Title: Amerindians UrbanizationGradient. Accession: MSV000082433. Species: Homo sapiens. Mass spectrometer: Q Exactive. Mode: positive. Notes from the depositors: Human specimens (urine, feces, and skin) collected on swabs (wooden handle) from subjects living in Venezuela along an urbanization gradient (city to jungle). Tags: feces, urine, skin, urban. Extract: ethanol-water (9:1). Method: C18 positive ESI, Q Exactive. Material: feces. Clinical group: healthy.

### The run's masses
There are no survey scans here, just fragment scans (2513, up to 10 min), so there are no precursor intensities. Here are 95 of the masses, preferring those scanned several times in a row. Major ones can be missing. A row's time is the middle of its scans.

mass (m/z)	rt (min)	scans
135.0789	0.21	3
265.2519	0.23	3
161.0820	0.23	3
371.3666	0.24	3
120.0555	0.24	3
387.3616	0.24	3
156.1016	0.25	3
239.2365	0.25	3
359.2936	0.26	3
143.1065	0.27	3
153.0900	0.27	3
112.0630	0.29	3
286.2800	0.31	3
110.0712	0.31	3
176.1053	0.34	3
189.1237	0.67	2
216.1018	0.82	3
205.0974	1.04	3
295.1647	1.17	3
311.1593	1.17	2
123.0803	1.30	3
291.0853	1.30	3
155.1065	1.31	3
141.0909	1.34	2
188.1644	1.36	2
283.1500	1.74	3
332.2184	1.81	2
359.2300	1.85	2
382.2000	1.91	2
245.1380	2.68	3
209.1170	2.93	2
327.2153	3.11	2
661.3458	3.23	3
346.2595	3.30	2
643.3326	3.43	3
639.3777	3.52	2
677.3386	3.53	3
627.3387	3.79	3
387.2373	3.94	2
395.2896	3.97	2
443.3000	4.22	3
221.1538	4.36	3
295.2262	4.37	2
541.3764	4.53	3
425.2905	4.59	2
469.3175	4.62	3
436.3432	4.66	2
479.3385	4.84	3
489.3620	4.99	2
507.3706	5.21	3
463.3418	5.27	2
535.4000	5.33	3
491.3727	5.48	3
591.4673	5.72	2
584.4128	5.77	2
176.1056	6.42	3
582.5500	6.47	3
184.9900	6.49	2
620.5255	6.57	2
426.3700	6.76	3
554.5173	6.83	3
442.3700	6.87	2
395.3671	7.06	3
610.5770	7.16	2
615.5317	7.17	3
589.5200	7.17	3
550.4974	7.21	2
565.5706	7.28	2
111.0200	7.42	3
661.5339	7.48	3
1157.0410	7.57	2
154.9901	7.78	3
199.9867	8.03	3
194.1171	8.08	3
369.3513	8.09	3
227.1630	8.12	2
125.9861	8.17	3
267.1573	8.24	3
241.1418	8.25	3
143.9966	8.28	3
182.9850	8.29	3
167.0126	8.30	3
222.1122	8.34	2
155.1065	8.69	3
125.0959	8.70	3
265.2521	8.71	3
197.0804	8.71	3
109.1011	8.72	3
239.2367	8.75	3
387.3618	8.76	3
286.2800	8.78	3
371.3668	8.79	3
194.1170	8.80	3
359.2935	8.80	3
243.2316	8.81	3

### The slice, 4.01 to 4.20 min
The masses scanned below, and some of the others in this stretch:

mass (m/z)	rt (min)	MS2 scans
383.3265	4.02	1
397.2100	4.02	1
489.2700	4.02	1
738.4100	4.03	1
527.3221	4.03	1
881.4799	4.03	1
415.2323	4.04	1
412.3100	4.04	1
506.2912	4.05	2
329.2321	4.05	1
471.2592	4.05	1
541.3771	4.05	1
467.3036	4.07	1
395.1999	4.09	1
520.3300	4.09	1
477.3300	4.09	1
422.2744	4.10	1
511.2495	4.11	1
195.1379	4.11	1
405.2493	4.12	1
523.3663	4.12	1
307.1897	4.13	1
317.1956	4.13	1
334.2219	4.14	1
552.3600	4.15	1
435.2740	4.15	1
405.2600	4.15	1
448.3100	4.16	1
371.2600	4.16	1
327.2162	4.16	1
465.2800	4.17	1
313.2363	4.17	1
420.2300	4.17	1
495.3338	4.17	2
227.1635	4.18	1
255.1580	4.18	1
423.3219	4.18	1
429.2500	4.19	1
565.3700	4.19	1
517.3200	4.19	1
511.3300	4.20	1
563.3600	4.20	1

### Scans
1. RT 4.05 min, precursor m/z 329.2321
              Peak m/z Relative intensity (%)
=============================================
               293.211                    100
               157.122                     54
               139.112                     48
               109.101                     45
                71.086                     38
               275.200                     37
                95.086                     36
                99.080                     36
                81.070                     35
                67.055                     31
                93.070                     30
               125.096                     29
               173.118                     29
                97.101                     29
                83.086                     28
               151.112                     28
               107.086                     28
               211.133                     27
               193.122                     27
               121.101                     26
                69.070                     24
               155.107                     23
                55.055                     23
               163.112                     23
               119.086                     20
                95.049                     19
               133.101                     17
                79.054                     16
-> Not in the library, but it fragments like FA 18:3;O offset by +34.0055 = +H2O2. Likely C18H32O5, observed as [M+H]+. The link is tentative.
Annotated peaks:
- 163.112 C11H15O+
- 157.122 C9H17O2+
- 155.107 C9H15O2+
- 151.112 C10H15O+
- 125.096 C8H13O+
- 119.086 C9H11+
- 109.101 C8H13+
- 107.086 C8H11+
- 99.080 C6H11O+
- 97.101 C7H13+
- 95.086 C7H11+
- 95.049 C6H7O+
- 93.070 C7H9+
- 83.086 C6H11+
- 81.070 C6H9+
- 79.054 C6H7+
- 71.086 C5H11+
- 69.070 C5H9+
- 67.055 C5H7+
- 55.055 C4H7+

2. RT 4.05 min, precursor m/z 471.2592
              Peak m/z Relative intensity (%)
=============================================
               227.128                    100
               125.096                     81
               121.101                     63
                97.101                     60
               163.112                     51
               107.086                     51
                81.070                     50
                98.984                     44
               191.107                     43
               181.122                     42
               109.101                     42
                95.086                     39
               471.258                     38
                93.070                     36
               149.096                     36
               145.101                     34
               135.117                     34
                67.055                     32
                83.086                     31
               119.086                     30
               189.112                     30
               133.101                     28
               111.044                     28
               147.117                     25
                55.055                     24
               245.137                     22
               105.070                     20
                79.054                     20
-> Best ion formula, uncertain: C24H39O9+. (p = 0.88).
Annotated peaks:
- 471.258 C24H39O9+ (precursor)
- 245.137 C12H21O5+
- 227.128 C12H19O4+
- 191.107 C12H15O2+
- 189.112 C9H17O4+
- 181.122 C11H17O2+
- 163.112 C11H15O+
- 149.096 C10H13O+
- 147.117 C11H15+
- 145.101 C11H13+
- 125.096 C8H13O+
- 119.086 C9H11+
- 111.044 C6H7O2+
- 109.101 C8H13+
- 107.086 C8H11+
- 105.070 C8H9+
- 97.101 C7H13+
- 95.086 C7H11+
- 93.070 C7H9+
- 83.086 C6H11+
- 81.070 C6H9+
- 79.054 C6H7+
- 67.055 C5H7+
- 55.055 C4H7+

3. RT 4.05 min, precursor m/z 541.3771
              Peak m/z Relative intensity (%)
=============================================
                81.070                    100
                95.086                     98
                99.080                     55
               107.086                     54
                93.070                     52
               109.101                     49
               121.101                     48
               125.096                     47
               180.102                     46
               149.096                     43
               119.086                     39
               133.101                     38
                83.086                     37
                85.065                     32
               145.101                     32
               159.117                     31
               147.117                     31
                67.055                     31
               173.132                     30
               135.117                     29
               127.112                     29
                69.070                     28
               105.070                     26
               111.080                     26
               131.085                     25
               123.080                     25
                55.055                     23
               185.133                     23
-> Small ions: 173.132 C13H17+, 159.117 C12H15+, 147.117 C11H15+, 145.101 C11H13+, 131.085 C10H11+, 119.086 C9H11+, 109.101 C8H13+, 107.086 C8H11+, 105.070 C8H9+, 95.086 C7H11+, 93.070 C7H9+, 83.086 C6H11+, 81.070 C6H9+, 69.070 C5H9+, 67.055 C5H7+, 55.055 C4H7+.

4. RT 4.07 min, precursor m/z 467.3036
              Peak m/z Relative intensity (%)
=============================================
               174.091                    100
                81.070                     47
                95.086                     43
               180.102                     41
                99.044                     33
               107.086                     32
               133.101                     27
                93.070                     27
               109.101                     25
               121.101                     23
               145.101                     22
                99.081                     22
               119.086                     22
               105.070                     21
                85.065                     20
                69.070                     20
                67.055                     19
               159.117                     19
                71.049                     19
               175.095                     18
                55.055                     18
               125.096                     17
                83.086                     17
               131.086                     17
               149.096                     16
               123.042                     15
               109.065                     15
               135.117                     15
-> Best ion formula, uncertain: C26H43O7+. (p = 0.81).
Annotated peaks:
- 159.117 C12H15+
- 149.096 C10H13O+
- 145.101 C11H13+
- 131.086 C10H11+
- 125.096 C8H13O+
- 119.086 C9H11+
- 109.101 C8H13+
- 109.065 C7H9O+
- 107.086 C8H11+
- 105.070 C8H9+
- 99.081 C6H11O+
- 99.044 C5H7O2+
- 95.086 C7H11+
- 93.070 C7H9+
- 85.065 C5H9O+
- 83.086 C6H11+
- 81.070 C6H9+
- 71.049 C4H7O+
- 69.070 C5H9+
- 67.055 C5H7+
- 55.055 C4H7+

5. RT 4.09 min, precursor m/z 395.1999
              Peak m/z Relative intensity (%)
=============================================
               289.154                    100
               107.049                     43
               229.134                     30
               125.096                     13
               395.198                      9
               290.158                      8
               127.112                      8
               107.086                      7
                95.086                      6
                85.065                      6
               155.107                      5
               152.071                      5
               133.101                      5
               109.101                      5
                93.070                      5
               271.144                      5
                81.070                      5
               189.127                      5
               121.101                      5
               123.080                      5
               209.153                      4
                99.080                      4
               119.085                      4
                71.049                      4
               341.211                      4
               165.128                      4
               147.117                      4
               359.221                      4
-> Small ions: 109.101 C8H13+, 107.086 C8H11+, 95.086 C7H11+, 93.070 C7H9+. Tentative formulas, best first: C20H31N2O4S+, score 0.20.

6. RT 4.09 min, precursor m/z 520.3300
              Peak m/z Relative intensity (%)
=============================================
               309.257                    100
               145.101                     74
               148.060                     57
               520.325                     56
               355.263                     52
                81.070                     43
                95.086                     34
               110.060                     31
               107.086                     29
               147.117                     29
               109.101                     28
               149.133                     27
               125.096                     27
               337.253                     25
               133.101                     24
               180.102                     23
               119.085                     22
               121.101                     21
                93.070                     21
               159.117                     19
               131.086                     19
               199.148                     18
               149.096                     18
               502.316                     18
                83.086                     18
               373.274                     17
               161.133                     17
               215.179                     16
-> Small ions: 161.133 C12H17+, 159.117 C12H15+, 149.133 C11H17+, 147.117 C11H15+, 145.101 C11H13+, 131.086 C10H11+, 119.085 C9H11+, 109.101 C8H13+, 107.086 C8H11+, 95.086 C7H11+, 93.070 C7H9+, 83.086 C6H11+, 81.070 C6H9+. Tentative formulas, best first: C26H50NO7S+, score 0.42; C29H46NO7+, score 0.30; C26H52NO5P2+, score 0.26.

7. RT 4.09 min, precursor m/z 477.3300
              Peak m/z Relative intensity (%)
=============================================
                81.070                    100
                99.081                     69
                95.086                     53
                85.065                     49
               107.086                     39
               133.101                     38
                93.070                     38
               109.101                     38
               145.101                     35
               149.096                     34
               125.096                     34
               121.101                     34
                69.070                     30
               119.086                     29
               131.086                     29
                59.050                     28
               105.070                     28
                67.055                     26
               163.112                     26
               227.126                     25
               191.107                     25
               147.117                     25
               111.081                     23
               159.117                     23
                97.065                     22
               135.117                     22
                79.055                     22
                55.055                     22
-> Small ions: 159.117 C12H15+, 147.117 C11H15+, 145.101 C11H13+, 131.086 C10H11+, 119.086 C9H11+, 109.101 C8H13+, 107.086 C8H11+, 105.070 C8H9+, 95.086 C7H11+, 93.070 C7H9+, 81.070 C6H9+, 79.055 C6H7+, 69.070 C5H9+, 67.055 C5H7+, 59.050 C3H7O+, 55.055 C4H7+. Tentative formulas, best first: C27H45N2O5+, score 0.14; C25H50O6P+, score 0.08.

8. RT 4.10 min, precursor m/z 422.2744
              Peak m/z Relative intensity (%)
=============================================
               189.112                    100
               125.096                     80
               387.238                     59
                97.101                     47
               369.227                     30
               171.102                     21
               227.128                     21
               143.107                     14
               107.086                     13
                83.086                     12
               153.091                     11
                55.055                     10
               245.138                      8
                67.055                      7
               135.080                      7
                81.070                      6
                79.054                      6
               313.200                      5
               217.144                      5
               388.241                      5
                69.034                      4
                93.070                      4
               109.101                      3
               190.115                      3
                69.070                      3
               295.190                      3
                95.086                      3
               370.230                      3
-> Best ion formula, uncertain: C20H40NO8+.
Annotated peaks:
- 387.238 C20H35O7+
- 369.227 C20H33O6+
- 313.200 C17H29O5+
- 245.138 C12H21O5+
- 227.128 C12H19O4+
- 217.144 C11H21O4+
- 189.112 C9H17O4+
- 171.102 C9H15O3+
- 153.091 C9H13O2+
- 143.107 C8H15O2+
- 135.080 C9H11O+
- 125.096 C8H13O+
- 107.086 C8H11+
- 97.101 C7H13+
- 93.070 C7H9+
- 83.086 C6H11+
- 81.070 C6H9+
- 79.054 C6H7+
- 69.034 C4H5O+
- 67.055 C5H7+
- 55.055 C4H7+

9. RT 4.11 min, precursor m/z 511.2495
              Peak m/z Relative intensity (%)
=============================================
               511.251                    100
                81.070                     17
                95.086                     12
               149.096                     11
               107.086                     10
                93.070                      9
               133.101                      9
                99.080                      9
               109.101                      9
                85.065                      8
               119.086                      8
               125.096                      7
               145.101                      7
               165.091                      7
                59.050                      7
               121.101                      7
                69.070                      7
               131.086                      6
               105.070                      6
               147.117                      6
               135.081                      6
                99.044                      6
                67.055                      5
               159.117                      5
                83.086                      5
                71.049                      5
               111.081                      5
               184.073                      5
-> Small ions: 159.117 C12H15+, 147.117 C11H15+, 145.101 C11H13+, 131.086 C10H11+, 119.086 C9H11+, 109.101 C8H13+, 107.086 C8H11+, 105.070 C8H9+, 95.086 C7H11+, 93.070 C7H9+, 83.086 C6H11+, 81.070 C6H9+, 69.070 C5H9+, 67.055 C5H7+, 59.050 C3H7O+. Tentative formulas, best first: C21H39N2O12+, score 0.19.

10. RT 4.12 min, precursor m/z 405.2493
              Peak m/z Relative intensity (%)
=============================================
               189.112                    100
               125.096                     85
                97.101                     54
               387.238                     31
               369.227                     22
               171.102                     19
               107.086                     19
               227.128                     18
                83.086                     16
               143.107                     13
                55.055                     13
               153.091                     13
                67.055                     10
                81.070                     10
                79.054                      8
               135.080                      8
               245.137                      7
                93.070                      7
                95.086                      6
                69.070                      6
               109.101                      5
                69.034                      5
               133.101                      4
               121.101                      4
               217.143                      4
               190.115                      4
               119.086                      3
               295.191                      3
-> Best ion formula, uncertain: C20H37O8+.
Annotated peaks:
- 387.238 C20H35O7+
- 369.227 C20H33O6+
- 245.137 C12H21O5+
- 227.128 C12H19O4+
- 189.112 C9H17O4+
- 171.102 C9H15O3+
- 153.091 C9H13O2+
- 143.107 C8H15O2+
- 135.080 C9H11O+
- 125.096 C8H13O+
- 109.101 C8H13+
- 107.086 C8H11+
- 97.101 C7H13+
- 95.086 C7H11+
- 93.070 C7H9+
- 83.086 C6H11+
- 81.070 C6H9+
- 79.054 C6H7+
- 69.070 C5H9+
- 69.034 C4H5O+
- 67.055 C5H7+
- 55.055 C4H7+

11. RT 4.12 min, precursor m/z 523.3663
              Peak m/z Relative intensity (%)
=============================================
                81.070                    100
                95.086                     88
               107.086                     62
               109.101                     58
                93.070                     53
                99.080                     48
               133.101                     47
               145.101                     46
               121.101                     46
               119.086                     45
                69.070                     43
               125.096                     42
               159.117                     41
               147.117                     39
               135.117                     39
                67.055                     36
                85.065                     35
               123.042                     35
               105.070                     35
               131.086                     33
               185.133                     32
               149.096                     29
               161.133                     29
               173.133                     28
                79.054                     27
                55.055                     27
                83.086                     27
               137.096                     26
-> Small ions: 173.133 C13H17+, 161.133 C12H17+, 159.117 C12H15+, 147.117 C11H15+, 145.101 C11H13+, 131.086 C10H11+, 119.086 C9H11+, 109.101 C8H13+, 107.086 C8H11+, 105.070 C8H9+, 95.086 C7H11+, 93.070 C7H9+, 83.086 C6H11+, 81.070 C6H9+, 79.054 C6H7+, 69.070 C5H9+, 67.055 C5H7+, 55.055 C4H7+. Tentative formulas, best first: C30H51O7+, score 0.08.

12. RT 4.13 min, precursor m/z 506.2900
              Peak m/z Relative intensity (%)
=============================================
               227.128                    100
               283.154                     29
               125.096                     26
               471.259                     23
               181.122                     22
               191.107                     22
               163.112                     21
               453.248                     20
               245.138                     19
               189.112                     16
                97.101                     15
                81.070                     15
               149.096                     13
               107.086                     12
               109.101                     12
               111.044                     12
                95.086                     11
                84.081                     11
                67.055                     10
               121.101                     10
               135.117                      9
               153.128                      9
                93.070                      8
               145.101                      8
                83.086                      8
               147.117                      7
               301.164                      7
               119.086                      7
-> Likely formula C24H40O10 ([M+NH4]+, ion C24H44NO10+). (p = 0.87).
Annotated peaks:
- 471.259 C24H39O9+
- 453.248 C24H37O8+
- 301.164 C15H25O6+
- 283.154 C15H23O5+
- 245.138 C12H21O5+
- 227.128 C12H19O4+
- 191.107 C12H15O2+
- 189.112 C9H17O4+
- 181.122 C11H17O2+
- 163.112 C11H15O+
- 153.128 C10H17O+
- 149.096 C10H13O+
- 147.117 C11H15+
- 145.101 C11H13+
- 125.096 C8H13O+
- 119.086 C9H11+
- 111.044 C6H7O2+
- 109.101 C8H13+
- 107.086 C8H11+
- 97.101 C7H13+
- 95.086 C7H11+
- 93.070 C7H9+
- 83.086 C6H11+
- 81.070 C6H9+
- 67.055 C5H7+

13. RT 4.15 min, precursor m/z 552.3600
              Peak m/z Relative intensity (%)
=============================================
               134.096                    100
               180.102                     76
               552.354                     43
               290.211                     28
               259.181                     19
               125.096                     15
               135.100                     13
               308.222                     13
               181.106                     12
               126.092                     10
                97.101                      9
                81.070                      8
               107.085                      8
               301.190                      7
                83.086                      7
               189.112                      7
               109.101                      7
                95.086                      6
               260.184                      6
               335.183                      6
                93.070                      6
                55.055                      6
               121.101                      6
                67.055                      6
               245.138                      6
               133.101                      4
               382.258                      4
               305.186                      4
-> Small ions: 134.096 C9H12N+, 109.101 C8H13+, 107.085 C8H11+, 97.101 C7H13+, 95.086 C7H11+, 93.070 C7H9+, 83.086 C6H11+, 81.070 C6H9+, 67.055 C5H7+, 55.055 C4H7+.

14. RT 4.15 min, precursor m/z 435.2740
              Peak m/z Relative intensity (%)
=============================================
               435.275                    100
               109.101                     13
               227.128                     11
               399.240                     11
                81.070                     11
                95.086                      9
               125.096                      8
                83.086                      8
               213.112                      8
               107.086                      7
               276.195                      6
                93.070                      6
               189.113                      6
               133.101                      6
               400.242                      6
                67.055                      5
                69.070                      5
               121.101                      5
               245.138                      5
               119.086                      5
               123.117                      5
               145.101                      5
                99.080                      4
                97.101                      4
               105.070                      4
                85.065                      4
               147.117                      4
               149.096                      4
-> Best ion formula, uncertain: C23H40NaO6+. This ion alone may not settle the call. (p = 0.72).
Annotated peaks:
- 435.275 C23H40NaO6+ (precursor)
- 245.138 C12H21O5+
- 227.128 C12H19O4+
- 213.112 C11H17O4+
- 189.113 C9H17O4+
- 149.096 C10H13O+
- 147.117 C11H15+
- 145.101 C11H13+
- 125.096 C8H13O+
- 123.117 C9H15+
- 119.086 C9H11+
- 109.101 C8H13+
- 107.086 C8H11+
- 105.070 C8H9+
- 99.080 C6H11O+
- 97.101 C7H13+
- 95.086 C7H11+
- 93.070 C7H9+
- 85.065 C5H9O+
- 83.086 C6H11+
- 81.070 C6H9+
- 69.070 C5H9+
- 67.055 C5H7+

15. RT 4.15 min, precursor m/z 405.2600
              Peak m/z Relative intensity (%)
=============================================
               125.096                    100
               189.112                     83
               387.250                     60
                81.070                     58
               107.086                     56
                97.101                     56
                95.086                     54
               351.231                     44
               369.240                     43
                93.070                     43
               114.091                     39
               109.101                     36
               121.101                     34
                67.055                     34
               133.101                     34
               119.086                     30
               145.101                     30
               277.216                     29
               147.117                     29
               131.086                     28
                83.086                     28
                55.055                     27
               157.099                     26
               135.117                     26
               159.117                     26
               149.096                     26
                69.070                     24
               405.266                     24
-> Likely formula C24H36O5 ([M+H]+, ion C24H37O5+). (p = 0.71). Class: Steroids and steroid derivatives. A better scan would help confirm this.
Structure candidates for C24H36O5 [M+H]+, most likely first:
- 7beta-hydroxy-3,12-dioxo-5beta-cholan-24-oate, CC(CCC(=O)O)C1CCC2C3C(O)CC4CC(=O)CCC4(C)C3CC(=O)C12C 0.05
- 3alpha-Hydroxy-1,7-dioxo-5beta-cholan-24-oic Acid, CC(CCC(=O)O)C1CCC2C3C(=O)CC4CC(O)CC(=O)C4(C)C3CCC12C 0.04
- CC(CCC(=O)O)C1CCC2C3C(=O)C(O)C4CC(=O)CCC4(C)C3CCC12C 0.03
- 3alpha,11-Dihydroxy-12-oxo-5beta-chol-9(11)-en-24-oic Acid, CC(CCC(=O)O)C1CCC2C3CCC4CC(O)CCC4(C)C3=C(O)C(=O)C12C 0.03
- none of these 0.85
Annotated peaks:
- 405.266 C24H37O5+ (precursor)
- 369.240 C24H33O3+
- 351.231 C24H31O2+
- 277.216 C18H29O2+
- 189.112 C9H17O4+
- 159.117 C12H15+
- 149.096 C10H13O+
- 147.117 C11H15+
- 145.101 C11H13+
- 131.086 C10H11+
- 125.096 C8H13O+
- 119.086 C9H11+
- 109.101 C8H13+
- 107.086 C8H11+
- 97.101 C7H13+
- 95.086 C7H11+
- 93.070 C7H9+
- 83.086 C6H11+
- 81.070 C6H9+
- 69.070 C5H9+
- 67.055 C5H7+
- 55.055 C4H7+

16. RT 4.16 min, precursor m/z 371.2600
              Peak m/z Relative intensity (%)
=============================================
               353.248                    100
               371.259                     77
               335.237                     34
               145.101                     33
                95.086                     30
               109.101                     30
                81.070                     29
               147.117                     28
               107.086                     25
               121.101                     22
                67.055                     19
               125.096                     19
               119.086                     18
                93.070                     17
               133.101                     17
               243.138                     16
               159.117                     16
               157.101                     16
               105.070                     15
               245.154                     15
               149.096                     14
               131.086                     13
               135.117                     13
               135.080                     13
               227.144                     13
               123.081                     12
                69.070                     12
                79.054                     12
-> Likely formula C24H38O5 ([M+H-2H2O]+, ion C24H35O3+). (p = 0.85). Class: Steroids and steroid derivatives.
Structure candidates, most likely first:
- 7-Ketodeoxycholic acid, CC(CCC(=O)O)C1CCC2C3C(=O)CC4CC(O)CCC4(C)C3CC(O)C12C as [M+H-2H2O]+ 0.28
- CC(CCC(=O)O)C1CC(=O)C2C3CCC4CC(O)CCC4(C)C3CC(O)C12C as [M+H-2H2O]+ 0.04
- 3-oxochola-4,6-dien-24-oate, CC(CCC(=O)O)C1CCC2C3C=CC4=CC(=O)CCC4(C)C3CCC12C as [M+H]+ 0.03
- CC(CCC(=O)O)C1CCC2C3C(=O)C(O)C4CC(O)CCC4(C)C3CCC12C as [M+H-2H2O]+ 0.03
- none of these 0.62
Annotated peaks:
- 371.259 C24H35O3+ (precursor)
- 353.248 C24H33O2+
- 335.237 C24H31O+
- 245.154 C16H21O2+
- 243.138 C16H19O2+
- 227.144 C16H19O+
- 159.117 C12H15+
- 157.101 C12H13+
- 149.096 C10H13O+
- 147.117 C11H15+
- 145.101 C11H13+
- 135.080 C9H11O+
- 131.086 C10H11+
- 125.096 C8H13O+
- 123.081 C8H11O+
- 119.086 C9H11+
- 109.101 C8H13+
- 107.086 C8H11+
- 105.070 C8H9+
- 95.086 C7H11+
- 93.070 C7H9+
- 81.070 C6H9+
- 79.054 C6H7+
- 69.070 C5H9+
- 67.055 C5H7+

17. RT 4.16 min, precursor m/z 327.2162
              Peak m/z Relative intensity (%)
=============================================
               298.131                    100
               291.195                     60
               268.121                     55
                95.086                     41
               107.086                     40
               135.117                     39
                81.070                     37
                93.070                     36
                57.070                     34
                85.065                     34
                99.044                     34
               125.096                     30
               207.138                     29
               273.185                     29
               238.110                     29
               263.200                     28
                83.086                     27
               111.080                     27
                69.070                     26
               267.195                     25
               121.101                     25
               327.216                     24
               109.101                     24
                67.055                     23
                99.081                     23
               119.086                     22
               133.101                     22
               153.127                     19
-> Likely formula C18H30O5 ([M+H]+, ion C18H31O5+). A better scan would help confirm this. (p = 0.76).
Annotated peaks:
- 327.216 C18H31O5+ (precursor)
- 291.195 C18H27O3+
- 273.185 C18H25O2+
- 267.195 C16H27O3+
- 263.200 C17H27O2+
- 207.138 C13H19O2+
- 153.127 C10H17O+
- 125.096 C8H13O+
- 119.086 C9H11+
- 111.080 C7H11O+
- 109.101 C8H13+
- 107.086 C8H11+
- 99.081 C6H11O+
- 99.044 C5H7O2+
- 95.086 C7H11+
- 93.070 C7H9+
- 85.065 C5H9O+
- 83.086 C6H11+
- 81.070 C6H9+
- 69.070 C5H9+
- 67.055 C5H7+
- 57.070 C4H9+

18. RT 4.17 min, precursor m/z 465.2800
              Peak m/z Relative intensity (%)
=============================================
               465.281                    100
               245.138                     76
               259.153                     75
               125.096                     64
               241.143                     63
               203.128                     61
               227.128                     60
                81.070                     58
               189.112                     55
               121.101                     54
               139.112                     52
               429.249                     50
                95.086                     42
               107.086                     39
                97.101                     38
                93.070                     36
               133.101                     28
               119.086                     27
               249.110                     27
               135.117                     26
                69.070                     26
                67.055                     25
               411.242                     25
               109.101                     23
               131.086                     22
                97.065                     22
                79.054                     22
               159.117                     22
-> Small ions: 159.117 C12H15+, 131.086 C10H11+, 119.086 C9H11+, 109.101 C8H13+, 107.086 C8H11+, 97.101 C7H13+, 95.086 C7H11+, 93.070 C7H9+, 81.070 C6H9+, 79.054 C6H7+, 69.070 C5H9+, 67.055 C5H7+. Tentative formulas, best first: C21H41N2O9+, score 0.15.

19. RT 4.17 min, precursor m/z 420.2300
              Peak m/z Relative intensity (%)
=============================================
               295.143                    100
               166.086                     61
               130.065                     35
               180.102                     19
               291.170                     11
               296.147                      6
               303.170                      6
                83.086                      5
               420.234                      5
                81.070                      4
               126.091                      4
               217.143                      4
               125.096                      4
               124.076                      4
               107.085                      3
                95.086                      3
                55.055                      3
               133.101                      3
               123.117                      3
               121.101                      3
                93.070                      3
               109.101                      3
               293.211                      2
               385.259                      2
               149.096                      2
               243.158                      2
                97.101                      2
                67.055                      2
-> Likely formula C25H29N3O3 ([M+H]+, ion C25H30N3O3+). (p = 0.79).
Annotated peaks:
- 303.170 C17H23N2O3+
- 295.143 C18H19N2O2+
- 291.170 C16H23N2O3+
- 180.102 C10H14NO2+
- 166.086 C9H12NO2+
- 130.065 C9H8N+
- 126.091 C7H12NO+
- 83.086 C6H11+
- 81.070 C6H9+

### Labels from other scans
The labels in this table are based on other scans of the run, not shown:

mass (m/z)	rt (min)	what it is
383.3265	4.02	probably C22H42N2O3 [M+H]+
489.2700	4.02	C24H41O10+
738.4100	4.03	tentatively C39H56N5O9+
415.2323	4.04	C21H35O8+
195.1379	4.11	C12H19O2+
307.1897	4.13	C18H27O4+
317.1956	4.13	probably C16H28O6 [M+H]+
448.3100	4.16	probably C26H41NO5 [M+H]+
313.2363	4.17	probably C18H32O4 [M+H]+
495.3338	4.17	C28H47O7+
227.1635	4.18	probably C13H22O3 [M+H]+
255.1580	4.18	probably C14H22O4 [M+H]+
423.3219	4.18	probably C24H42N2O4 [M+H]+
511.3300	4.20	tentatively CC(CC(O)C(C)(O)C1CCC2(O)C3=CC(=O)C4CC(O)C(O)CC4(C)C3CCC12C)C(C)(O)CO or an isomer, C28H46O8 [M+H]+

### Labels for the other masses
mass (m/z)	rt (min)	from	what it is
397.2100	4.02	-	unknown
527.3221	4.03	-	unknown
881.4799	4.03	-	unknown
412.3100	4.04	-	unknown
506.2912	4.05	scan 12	probably C24H40O10 [M+NH4]+
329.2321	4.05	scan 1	probably C18H32O5 [M+H]+
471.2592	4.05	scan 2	tentatively C24H39O9+
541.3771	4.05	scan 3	unknown
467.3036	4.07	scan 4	tentatively C26H43O7+
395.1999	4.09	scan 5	unknown
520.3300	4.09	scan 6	unknown
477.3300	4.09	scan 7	unknown
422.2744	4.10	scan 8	tentatively C20H40NO8+
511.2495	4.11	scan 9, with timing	probably [M+Na]+ of the molecule that gives 506.2912 (C24H40O10)
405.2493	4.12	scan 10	tentatively C20H37O8+
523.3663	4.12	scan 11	unknown
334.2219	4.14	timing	probably [M+NH4]+ of the molecule that gives 317.1956 (C16H28O6)
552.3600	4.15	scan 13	unknown
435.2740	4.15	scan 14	tentatively C23H40NaO6+
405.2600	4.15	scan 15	probably C24H36O5 [M+H]+
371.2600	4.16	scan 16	probably C24H38O5 [M+H-2H2O]+
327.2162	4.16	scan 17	probably C18H30O5 [M+H]+
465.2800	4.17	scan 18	unknown
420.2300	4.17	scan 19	probably C25H29N3O3 [M+H]+
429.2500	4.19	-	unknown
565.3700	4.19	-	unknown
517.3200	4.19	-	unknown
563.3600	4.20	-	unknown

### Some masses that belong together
- At 4.05 min, 2 masses probably come from one molecule, C24H40O10: 506.2912 [M+NH4]+ and 511.2495 [M+Na]+.
- At 4.13 min, 2 masses probably come from one molecule, C16H28O6: 317.1956 [M+H]+ and 334.2219 [M+NH4]+.